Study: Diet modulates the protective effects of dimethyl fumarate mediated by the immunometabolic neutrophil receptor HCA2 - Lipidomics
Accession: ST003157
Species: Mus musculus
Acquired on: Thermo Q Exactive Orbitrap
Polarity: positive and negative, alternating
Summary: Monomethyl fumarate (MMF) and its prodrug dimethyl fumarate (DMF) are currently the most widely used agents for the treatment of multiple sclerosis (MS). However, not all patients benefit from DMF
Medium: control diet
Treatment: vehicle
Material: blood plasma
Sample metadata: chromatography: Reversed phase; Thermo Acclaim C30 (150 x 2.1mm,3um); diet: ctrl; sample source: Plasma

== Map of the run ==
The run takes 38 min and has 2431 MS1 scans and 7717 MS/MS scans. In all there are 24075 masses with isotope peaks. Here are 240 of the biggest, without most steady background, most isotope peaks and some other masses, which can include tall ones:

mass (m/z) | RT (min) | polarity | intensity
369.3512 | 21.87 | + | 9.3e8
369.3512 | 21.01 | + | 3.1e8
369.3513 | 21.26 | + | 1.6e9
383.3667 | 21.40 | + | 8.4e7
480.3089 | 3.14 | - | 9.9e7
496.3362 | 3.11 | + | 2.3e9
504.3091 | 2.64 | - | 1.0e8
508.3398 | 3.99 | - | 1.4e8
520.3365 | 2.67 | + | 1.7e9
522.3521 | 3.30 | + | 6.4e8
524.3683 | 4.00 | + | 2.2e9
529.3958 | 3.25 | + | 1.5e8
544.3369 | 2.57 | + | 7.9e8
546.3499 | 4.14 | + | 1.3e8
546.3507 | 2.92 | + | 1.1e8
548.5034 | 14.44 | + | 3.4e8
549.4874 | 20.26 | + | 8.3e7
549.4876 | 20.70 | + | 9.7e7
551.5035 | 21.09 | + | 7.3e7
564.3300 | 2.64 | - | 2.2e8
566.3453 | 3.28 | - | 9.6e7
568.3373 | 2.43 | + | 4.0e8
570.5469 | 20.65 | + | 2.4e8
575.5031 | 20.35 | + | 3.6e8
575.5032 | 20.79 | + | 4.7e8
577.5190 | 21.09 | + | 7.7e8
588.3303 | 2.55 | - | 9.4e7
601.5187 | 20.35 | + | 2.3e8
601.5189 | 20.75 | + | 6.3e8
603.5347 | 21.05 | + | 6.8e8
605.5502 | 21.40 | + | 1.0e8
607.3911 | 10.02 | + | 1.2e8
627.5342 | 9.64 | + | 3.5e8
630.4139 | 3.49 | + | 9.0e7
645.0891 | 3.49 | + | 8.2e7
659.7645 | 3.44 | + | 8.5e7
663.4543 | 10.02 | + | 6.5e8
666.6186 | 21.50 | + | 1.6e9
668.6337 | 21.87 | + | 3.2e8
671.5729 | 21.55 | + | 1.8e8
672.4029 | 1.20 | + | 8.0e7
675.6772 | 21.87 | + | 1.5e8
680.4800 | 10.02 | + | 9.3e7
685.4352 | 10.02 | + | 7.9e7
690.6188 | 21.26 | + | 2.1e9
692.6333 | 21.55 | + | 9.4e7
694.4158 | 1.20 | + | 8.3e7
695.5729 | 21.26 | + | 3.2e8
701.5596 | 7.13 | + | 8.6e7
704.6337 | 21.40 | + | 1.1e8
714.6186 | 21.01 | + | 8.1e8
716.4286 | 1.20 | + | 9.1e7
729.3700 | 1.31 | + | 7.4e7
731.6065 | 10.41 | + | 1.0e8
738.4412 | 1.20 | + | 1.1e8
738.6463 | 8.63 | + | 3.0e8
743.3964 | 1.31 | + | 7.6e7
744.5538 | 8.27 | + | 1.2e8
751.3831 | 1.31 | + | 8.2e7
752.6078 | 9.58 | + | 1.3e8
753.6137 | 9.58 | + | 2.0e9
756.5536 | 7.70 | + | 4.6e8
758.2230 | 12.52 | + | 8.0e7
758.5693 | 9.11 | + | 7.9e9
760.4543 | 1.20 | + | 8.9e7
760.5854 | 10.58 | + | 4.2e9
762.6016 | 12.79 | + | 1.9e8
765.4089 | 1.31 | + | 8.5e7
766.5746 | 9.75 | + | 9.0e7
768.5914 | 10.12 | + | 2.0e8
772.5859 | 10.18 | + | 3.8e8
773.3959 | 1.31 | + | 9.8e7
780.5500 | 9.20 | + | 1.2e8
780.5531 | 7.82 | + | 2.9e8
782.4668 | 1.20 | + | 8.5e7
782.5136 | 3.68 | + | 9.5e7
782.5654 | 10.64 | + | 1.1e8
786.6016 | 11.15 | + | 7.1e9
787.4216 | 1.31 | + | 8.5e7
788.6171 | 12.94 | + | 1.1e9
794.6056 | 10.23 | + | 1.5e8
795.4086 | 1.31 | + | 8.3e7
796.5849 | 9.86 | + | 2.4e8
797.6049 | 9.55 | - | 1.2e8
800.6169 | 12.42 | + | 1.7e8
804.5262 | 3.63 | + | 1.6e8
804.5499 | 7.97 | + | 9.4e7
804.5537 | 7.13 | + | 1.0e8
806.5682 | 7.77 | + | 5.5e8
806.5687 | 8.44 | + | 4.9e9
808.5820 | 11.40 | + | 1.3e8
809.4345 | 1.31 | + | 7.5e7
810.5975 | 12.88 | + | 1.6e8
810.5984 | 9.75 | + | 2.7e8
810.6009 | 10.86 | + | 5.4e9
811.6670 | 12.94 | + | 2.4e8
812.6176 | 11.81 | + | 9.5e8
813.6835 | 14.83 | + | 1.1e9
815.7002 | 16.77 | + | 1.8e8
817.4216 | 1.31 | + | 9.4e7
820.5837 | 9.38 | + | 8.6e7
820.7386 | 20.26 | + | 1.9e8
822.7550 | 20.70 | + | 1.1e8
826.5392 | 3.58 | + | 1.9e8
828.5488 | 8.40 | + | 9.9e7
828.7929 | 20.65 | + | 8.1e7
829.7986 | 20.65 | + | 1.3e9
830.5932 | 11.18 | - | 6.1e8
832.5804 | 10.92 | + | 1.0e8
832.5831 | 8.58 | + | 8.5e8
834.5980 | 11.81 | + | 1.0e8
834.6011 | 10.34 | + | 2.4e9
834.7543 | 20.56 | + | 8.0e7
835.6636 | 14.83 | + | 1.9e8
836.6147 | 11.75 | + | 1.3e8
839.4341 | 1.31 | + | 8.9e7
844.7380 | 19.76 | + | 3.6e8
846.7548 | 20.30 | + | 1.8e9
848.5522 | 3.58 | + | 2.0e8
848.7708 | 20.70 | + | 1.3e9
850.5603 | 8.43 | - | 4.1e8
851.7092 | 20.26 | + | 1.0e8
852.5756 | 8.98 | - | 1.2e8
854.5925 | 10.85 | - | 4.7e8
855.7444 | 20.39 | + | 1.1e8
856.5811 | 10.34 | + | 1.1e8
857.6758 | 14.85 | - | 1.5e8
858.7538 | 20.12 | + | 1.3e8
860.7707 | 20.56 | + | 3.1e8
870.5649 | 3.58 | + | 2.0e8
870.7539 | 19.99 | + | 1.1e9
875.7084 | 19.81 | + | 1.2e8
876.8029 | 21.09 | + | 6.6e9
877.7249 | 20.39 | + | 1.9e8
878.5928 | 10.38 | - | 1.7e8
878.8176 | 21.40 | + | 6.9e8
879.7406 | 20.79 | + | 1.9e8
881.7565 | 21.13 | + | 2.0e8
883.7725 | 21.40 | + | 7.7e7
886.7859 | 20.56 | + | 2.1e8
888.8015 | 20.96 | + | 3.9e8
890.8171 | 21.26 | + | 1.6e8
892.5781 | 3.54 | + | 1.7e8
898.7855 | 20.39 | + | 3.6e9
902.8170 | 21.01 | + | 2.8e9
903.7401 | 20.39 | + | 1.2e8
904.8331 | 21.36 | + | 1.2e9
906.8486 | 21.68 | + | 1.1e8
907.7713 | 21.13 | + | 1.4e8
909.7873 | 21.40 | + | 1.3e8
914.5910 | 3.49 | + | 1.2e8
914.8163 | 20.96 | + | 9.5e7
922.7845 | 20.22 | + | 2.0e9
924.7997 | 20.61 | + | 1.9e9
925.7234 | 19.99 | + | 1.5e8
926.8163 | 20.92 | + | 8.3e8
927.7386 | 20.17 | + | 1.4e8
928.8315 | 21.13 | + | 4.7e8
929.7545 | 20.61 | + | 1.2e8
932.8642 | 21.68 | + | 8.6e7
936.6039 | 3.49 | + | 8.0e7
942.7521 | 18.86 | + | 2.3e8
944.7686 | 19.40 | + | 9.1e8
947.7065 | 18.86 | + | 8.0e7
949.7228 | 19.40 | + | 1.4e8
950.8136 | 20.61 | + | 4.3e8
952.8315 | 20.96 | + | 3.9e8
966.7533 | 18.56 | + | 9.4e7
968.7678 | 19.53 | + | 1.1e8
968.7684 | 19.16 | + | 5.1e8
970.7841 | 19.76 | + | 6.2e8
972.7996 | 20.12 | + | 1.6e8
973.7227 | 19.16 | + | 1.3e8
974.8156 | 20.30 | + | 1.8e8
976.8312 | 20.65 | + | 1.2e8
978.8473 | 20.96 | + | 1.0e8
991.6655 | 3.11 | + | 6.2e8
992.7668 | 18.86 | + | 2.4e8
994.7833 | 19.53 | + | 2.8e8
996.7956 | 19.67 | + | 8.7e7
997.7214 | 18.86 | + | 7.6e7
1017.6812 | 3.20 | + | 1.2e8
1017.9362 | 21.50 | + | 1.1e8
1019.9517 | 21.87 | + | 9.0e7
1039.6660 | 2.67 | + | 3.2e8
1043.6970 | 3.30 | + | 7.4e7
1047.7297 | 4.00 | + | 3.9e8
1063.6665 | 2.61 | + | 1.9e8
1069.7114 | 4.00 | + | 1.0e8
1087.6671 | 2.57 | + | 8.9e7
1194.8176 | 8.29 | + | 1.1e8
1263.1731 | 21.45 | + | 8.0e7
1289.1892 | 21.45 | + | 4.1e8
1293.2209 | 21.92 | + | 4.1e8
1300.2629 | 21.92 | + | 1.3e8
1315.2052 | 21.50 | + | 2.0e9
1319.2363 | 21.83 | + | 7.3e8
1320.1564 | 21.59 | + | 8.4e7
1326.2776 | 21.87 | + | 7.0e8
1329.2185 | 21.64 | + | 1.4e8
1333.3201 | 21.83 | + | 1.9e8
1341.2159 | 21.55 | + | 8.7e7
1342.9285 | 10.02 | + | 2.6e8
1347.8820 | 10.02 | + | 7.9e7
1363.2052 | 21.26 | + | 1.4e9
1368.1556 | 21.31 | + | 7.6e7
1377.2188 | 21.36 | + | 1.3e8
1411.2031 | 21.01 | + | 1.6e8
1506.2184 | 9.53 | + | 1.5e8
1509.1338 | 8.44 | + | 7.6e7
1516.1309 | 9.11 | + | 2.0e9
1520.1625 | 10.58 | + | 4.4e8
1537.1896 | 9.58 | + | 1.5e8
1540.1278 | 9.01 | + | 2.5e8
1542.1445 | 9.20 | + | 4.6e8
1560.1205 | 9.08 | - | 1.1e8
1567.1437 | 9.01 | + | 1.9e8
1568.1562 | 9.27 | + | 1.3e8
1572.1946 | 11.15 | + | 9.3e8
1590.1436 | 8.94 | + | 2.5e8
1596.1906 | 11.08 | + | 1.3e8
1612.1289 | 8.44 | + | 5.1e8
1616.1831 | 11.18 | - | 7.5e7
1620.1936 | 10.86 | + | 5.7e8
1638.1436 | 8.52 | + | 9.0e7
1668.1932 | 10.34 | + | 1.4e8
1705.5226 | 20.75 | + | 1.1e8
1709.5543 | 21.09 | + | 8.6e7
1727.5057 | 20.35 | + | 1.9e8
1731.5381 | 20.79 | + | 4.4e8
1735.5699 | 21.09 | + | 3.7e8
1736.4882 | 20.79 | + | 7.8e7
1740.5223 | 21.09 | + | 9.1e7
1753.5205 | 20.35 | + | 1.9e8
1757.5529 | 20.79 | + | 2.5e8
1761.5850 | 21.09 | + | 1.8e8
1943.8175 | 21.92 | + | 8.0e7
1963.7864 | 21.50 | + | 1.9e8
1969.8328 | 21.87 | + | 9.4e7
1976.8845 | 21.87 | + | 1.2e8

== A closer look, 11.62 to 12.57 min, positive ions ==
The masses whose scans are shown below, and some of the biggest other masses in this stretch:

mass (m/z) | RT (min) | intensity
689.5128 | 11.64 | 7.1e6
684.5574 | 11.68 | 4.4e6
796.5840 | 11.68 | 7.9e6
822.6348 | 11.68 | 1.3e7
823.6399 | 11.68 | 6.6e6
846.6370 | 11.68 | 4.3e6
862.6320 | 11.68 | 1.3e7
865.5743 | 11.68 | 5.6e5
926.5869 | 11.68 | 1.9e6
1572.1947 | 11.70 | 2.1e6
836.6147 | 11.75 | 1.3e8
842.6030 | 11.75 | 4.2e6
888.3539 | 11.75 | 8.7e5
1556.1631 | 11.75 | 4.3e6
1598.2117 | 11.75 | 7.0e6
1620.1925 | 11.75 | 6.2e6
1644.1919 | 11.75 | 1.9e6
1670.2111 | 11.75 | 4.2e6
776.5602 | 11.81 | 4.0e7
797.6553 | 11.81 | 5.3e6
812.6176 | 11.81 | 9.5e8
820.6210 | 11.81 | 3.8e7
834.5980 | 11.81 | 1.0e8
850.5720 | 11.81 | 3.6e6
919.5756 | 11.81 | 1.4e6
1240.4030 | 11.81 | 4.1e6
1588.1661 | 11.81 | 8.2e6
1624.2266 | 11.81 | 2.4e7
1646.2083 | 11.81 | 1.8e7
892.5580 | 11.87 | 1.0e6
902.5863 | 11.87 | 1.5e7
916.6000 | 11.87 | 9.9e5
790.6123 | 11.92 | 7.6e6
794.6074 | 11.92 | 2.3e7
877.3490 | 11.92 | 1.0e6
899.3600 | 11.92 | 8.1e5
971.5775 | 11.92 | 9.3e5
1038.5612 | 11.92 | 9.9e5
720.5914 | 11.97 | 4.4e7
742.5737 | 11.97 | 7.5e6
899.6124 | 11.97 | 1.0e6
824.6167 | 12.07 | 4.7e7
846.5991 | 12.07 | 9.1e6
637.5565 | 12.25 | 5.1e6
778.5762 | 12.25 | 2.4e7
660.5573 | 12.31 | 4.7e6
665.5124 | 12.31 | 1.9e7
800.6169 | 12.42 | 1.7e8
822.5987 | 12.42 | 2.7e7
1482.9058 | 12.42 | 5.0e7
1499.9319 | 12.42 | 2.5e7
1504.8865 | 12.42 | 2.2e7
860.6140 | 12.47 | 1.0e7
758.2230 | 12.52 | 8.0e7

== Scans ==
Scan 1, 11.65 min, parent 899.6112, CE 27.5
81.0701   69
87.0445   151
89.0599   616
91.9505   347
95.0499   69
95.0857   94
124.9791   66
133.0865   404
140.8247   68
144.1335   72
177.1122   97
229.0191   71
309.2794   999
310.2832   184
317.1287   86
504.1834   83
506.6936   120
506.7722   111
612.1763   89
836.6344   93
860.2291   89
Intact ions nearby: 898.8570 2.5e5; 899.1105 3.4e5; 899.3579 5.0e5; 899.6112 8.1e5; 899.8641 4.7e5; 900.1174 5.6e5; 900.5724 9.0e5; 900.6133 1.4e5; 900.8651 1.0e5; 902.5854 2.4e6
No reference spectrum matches. No confident formula. By mass alone: 95.0857 C7H11+, 89.0599 C4H9O2+, 87.0445 C4H7O2+, 81.0701 C6H9+. Possible markers: 89.0599 (polyethylene glycol unit). The spectrum may be mixed.

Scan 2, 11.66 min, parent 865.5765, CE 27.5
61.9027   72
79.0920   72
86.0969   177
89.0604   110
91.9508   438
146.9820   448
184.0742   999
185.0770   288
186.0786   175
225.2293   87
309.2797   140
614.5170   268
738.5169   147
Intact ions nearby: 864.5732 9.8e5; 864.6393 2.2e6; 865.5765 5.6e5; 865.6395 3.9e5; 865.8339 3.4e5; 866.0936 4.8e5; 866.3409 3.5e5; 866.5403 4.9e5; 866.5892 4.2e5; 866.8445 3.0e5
Tentative composition C48H83NO10P+. The selected precursor is its M+1 isotope peak. (p = 0.68) The spectrum may be mixed.

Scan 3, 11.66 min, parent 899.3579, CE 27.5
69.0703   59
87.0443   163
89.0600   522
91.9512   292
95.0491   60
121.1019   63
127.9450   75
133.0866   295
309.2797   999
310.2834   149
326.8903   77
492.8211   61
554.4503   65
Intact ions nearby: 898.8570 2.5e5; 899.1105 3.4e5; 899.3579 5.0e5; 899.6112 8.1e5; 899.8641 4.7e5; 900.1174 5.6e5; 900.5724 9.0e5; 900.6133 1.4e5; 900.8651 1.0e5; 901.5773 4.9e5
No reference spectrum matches. No confident formula. By mass alone: 121.1019 C9H13+, 89.0600 C4H9O2+, 87.0443 C4H7O2+, 69.0703 C5H9+. Possible markers: 89.0600 (polyethylene glycol unit). The spectrum may be mixed.

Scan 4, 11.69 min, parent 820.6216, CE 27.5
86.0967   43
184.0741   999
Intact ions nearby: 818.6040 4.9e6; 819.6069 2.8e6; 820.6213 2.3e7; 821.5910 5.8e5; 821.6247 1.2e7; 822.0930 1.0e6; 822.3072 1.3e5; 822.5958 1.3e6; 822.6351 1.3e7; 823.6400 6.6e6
C48H87NO7P+; most likely C48H86NO7P as [M+H]+. No structure assigned. (p = 0.85).
Fragment ions: 184.0741 C5H15NO4P+; 86.0967 C5H12N+

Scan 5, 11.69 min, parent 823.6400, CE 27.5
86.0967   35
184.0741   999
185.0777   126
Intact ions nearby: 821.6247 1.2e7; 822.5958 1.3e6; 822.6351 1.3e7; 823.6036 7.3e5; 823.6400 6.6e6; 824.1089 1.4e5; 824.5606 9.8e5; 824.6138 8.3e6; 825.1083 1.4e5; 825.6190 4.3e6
Likely the lipid PC O-40:5 (C48H88NO7P, [M+H]+). The selected precursor is its M+1 isotope peak. (p = 0.87)

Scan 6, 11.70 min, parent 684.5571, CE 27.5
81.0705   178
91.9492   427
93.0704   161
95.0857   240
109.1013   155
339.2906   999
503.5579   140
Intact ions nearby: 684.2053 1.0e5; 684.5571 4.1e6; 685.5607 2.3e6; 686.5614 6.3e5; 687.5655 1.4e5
Tentative composition C43H74NO5+.
Fragment ions: 339.2906 C21H39O3+; 109.1013 C8H13+; 95.0857 C7H11+; 93.0704 C7H9+; 81.0705 C6H9+

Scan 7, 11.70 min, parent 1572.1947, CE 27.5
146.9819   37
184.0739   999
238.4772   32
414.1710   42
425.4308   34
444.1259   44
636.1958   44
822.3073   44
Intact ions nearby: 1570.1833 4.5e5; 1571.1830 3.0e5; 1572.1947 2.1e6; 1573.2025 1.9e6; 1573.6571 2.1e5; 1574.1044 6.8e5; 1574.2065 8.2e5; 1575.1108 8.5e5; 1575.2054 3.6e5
Likely the lipid PC 36:2 (C44H84NO8P, [2M+H]+). Another ion of the same compound would help confirm this. (p = 0.89).
Fragment ions: 184.0739 C5H15NO4P+

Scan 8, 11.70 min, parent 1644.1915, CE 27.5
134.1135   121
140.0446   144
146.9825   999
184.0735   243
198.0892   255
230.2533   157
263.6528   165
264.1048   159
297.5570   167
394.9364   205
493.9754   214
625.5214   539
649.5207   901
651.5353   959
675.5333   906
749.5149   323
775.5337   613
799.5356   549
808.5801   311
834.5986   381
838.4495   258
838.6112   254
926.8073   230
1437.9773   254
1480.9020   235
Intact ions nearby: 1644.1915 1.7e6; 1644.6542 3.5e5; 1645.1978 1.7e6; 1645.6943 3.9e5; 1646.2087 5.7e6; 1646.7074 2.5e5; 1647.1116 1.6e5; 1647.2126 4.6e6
Tentative composition C94H169N2O16P2+. Another ion of the same compound would help confirm this. Much of the strong signal is not assigned to this ion.

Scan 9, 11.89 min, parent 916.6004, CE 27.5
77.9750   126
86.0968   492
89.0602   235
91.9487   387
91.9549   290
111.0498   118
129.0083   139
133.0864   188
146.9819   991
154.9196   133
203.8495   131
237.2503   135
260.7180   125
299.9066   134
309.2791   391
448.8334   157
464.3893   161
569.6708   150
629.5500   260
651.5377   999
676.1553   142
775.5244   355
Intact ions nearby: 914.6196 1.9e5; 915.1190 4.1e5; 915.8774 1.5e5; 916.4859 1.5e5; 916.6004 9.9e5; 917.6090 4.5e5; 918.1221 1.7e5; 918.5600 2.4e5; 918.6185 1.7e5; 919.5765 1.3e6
Tentative composition C50H88NNaO10P+. Another ion of the same compound would help confirm this. (p = 0.51).
Fragment ions: 146.9819 C2H5NaO4P+; 86.0968 C5H12N+

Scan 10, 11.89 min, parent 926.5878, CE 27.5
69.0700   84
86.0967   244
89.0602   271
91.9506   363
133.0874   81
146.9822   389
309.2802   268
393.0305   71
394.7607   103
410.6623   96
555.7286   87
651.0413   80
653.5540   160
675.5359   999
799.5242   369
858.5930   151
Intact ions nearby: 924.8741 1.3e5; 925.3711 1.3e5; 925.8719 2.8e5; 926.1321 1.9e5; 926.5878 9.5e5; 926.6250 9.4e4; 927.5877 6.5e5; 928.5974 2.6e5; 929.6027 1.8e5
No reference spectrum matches. No confident formula. By mass alone: 89.0602 C4H9O2+, 86.0967 C5H12N+, 69.0700 C5H9+. Possible markers: 89.0602 (polyethylene glycol unit), 86.0967 (leucine or isoleucine immonium).

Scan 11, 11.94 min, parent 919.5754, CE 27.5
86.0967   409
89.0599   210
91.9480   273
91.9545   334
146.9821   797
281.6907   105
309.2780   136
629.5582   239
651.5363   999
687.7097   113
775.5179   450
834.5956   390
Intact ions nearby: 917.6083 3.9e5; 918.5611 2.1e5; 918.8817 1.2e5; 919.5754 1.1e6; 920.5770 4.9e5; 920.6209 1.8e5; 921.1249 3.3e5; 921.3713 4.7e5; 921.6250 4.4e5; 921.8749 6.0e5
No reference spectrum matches. No confident formula. By mass alone: 89.0599 C4H9O2+, 86.0967 C5H12N+. Possible markers: 89.0599 (polyethylene glycol unit), 86.0967 (leucine or isoleucine immonium).

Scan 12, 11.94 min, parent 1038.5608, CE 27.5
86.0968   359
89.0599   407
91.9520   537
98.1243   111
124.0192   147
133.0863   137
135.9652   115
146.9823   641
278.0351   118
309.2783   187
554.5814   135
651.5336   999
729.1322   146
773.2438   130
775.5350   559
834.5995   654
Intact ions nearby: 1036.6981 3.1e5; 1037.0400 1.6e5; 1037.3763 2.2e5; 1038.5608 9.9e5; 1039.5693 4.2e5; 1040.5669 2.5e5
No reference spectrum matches. No confident formula. By mass alone: 89.0599 C4H9O2+, 86.0968 C5H12N+. Possible markers: 89.0599 (polyethylene glycol unit), 86.0968 (leucine or isoleucine immonium).

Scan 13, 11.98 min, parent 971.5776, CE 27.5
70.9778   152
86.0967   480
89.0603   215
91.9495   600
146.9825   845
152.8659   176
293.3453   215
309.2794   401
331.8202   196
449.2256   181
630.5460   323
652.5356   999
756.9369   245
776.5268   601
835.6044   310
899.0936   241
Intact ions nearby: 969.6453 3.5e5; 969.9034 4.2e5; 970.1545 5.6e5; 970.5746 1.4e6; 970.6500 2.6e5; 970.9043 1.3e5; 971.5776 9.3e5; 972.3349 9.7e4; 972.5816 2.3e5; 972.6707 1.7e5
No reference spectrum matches. No confident formula. By mass alone: 89.0603 C4H9O2+, 86.0967 C5H12N+. Possible markers: 89.0603 (polyethylene glycol unit), 86.0967 (leucine or isoleucine immonium).

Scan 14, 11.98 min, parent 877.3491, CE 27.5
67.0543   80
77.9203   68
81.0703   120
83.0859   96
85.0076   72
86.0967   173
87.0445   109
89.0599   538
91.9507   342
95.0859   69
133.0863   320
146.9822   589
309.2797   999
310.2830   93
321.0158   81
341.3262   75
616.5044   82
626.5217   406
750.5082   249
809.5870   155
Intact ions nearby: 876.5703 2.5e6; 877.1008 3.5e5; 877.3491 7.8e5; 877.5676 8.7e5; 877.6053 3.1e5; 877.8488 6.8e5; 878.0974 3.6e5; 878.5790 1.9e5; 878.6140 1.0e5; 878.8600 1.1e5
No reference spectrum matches. No confident formula. By mass alone: 95.0859 C7H11+, 89.0599 C4H9O2+, 87.0445 C4H7O2+, 86.0967 C5H12N+, 83.0859 C6H11+, 81.0703 C6H9+, 67.0543 C5H7+. Possible markers: 89.0599 (polyethylene glycol unit), 86.0967 (leucine or isoleucine immonium). The spectrum may be mixed.

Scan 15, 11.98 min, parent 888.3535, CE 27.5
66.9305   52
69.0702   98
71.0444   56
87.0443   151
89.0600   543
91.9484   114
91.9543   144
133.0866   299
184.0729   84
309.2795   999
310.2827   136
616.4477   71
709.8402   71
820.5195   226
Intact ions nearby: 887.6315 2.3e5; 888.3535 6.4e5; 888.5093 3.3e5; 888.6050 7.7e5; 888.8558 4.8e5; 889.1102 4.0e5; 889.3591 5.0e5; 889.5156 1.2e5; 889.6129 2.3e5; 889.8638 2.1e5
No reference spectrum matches. No confident formula. By mass alone: 89.0600 C4H9O2+, 87.0443 C4H7O2+, 69.0702 C5H9+. Possible markers: 89.0600 (polyethylene glycol unit). The spectrum may be mixed.

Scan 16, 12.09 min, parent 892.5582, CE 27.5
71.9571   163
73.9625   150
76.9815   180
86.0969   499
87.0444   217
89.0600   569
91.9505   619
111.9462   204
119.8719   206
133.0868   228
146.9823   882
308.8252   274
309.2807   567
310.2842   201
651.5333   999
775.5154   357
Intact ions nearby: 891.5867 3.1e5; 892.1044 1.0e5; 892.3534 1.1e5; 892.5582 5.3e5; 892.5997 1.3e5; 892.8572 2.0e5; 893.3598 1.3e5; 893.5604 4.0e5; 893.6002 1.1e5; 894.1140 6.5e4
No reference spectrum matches. No confident formula. By mass alone: 89.0600 C4H9O2+, 87.0444 C4H7O2+, 86.0969 C5H12N+. Possible markers: 89.0600 (polyethylene glycol unit), 86.0969 (leucine or isoleucine immonium). The spectrum may be mixed.

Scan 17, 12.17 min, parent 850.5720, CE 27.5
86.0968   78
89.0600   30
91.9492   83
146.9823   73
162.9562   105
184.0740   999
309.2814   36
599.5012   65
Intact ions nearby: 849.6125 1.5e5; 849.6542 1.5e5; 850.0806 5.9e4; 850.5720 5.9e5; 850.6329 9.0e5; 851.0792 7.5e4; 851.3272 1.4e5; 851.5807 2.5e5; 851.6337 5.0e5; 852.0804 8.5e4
Likely the lipid PC 38:3 (C46H86NO8P, [M+K]+). Another ion of the same compound would help confirm this. (p = 0.89) The spectrum may be mixed.
Fragment ions: 162.9562 C2H5KO4P+; 86.0968 C5H12N+

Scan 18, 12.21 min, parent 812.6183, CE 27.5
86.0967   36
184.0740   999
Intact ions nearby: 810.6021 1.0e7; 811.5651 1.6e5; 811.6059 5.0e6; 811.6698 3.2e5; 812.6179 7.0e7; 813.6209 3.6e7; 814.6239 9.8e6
Elutes with scan 17, and the two masses fit one molecule, C46H86NO8P, as [M+K]+ there and [M+H]+ here. Lipid PC 38:3 (C46H86NO8P, [M+H]+); chains and positions are not fixed. (p = 0.96).
Fragment ions: 184.0740 C5H15NO4P+

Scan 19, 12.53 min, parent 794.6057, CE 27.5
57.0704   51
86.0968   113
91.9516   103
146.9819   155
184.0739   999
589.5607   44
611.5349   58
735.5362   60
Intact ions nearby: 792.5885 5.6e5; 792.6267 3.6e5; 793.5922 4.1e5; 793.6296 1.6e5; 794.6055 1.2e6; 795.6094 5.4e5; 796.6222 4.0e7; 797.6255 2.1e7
C46H85NO7P+; most likely C46H84NO7P as [M+H]+. No structure assigned. This scan alone may not settle the call. (p = 0.90).
Fragment ions: 735.5362 C43H76O7P+ (loss of C3H9N); 184.0739 C5H15NO4P+; 86.0968 C5H12N+; 57.0704 C4H9+

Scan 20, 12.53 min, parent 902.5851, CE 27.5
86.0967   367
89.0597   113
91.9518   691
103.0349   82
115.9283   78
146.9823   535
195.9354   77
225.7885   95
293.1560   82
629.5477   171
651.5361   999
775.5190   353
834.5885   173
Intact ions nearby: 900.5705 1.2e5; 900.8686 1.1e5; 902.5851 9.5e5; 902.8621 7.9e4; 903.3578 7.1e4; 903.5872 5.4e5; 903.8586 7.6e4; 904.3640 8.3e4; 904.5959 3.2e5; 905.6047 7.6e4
Tentative composition C49H86NNaO10P+. Another ion of the same compound would help confirm this. (p = 0.72).
Fragment ions: 293.1560 C20H21O2+; 146.9823 C2H5NaO4P+; 86.0967 C5H12N+

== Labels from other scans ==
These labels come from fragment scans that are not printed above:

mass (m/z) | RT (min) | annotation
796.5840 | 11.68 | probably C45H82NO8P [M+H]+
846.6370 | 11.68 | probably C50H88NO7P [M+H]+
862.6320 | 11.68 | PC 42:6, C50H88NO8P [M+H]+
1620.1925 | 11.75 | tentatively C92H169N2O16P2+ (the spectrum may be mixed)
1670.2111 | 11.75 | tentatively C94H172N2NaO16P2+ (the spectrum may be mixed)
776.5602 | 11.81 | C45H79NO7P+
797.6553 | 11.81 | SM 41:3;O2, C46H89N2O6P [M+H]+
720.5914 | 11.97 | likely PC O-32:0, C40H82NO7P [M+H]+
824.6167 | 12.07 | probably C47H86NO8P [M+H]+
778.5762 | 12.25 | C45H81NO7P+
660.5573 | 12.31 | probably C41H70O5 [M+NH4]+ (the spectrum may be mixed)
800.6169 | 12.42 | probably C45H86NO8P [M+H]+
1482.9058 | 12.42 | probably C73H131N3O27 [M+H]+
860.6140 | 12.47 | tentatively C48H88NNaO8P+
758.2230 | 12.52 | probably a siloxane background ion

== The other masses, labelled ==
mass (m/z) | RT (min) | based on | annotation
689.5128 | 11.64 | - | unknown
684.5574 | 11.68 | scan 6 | tentatively C43H74NO5+
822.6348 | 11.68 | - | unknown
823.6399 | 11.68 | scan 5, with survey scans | probably an isotope peak of 822.6348
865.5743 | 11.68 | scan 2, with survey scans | probably an isotope peak of 864.5728
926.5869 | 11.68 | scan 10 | unknown
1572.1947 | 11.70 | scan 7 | likely PC 36:2, C44H84NO8P [2M+H]+
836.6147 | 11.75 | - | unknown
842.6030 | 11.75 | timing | probably [M+Na]+ of the molecule that gives 820.6210 (C48H86NO7P)
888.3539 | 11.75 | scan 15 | unknown
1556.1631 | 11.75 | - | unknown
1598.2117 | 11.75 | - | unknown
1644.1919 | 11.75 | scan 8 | tentatively C94H169N2O16P2+ (the spectrum may be mixed)
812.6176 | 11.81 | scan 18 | PC 38:3, C46H86NO8P [M+H]+
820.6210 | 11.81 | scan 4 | probably C48H86NO7P [M+H]+
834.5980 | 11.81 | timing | probably [M+Na]+ of the molecule that gives 812.6176 (PC 38:3)
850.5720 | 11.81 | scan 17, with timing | probably [M+K]+ of the molecule that gives 812.6176 (PC 38:3)
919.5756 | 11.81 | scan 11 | unknown
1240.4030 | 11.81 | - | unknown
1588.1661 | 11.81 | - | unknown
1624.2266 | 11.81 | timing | probably [2M+H]+ of the molecule that gives 812.6176 (PC 38:3)
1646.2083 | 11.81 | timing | probably [2M+Na]+ of the molecule that gives 812.6176 (PC 38:3)
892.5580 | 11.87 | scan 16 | unknown
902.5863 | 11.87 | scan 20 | tentatively C49H86NNaO10P+
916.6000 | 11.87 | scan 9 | tentatively C50H88NNaO10P+
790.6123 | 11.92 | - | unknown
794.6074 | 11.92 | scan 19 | probably C46H84NO7P [M+H]+
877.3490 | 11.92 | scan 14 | unknown
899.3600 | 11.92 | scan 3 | unknown
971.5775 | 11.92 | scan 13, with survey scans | probably an isotope peak of 970.5743
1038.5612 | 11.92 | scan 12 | unknown
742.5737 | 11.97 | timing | probably [M+Na]+ of the molecule that gives 720.5914 (likely PC O-32:0)
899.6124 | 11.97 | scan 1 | unknown
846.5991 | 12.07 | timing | probably [M+Na]+ of the molecule that gives 824.6167 (C47H86NO8P)
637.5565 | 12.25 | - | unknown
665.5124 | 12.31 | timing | probably [M+Na]+ of the molecule that gives 660.5573 (C41H70O5)
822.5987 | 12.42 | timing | probably [M+Na]+ of the molecule that gives 800.6169 (C45H86NO8P)
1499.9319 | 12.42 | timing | probably [M+NH4]+ of the molecule that gives 1482.9058 (C73H131N3O27)
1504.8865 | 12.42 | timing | probably [M+Na]+ of the molecule that gives 1482.9058 (C73H131N3O27)

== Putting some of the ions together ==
- At 11.81 min, 5 masses probably come from one molecule, PC 38:3 (C46H86NO8P): 812.6176 [M+H]+, 834.5980 [M+Na]+, 850.5720 [M+K]+, 1624.2266 [2M+H]+ and 1646.2083 [2M+Na]+.
- At 11.81 min, 2 masses probably come from one molecule, C48H86NO7P: 820.6210 [M+H]+ and 842.6030 [M+Na]+.
- At 11.97 min, 2 masses probably come from one molecule, likely PC O-32:0 (C40H82NO7P): 720.5914 [M+H]+ and 742.5737 [M+Na]+.
- At 12.07 min, 2 masses probably come from one molecule, C47H86NO8P: 824.6167 [M+H]+ and 846.5991 [M+Na]+.
- At 12.31 min, 2 masses probably come from one molecule, C41H70O5: 660.5573 [M+NH4]+ and 665.5124 [M+Na]+.
- At 12.42 min, 2 masses probably come from one molecule, C45H86NO8P: 800.6169 [M+H]+ and 822.5987 [M+Na]+.
- At 12.42 min, 3 masses probably come from one molecule, C73H131N3O27: 1482.9058 [M+H]+, 1504.8865 [M+Na]+ and 1499.9319 [M+NH4]+.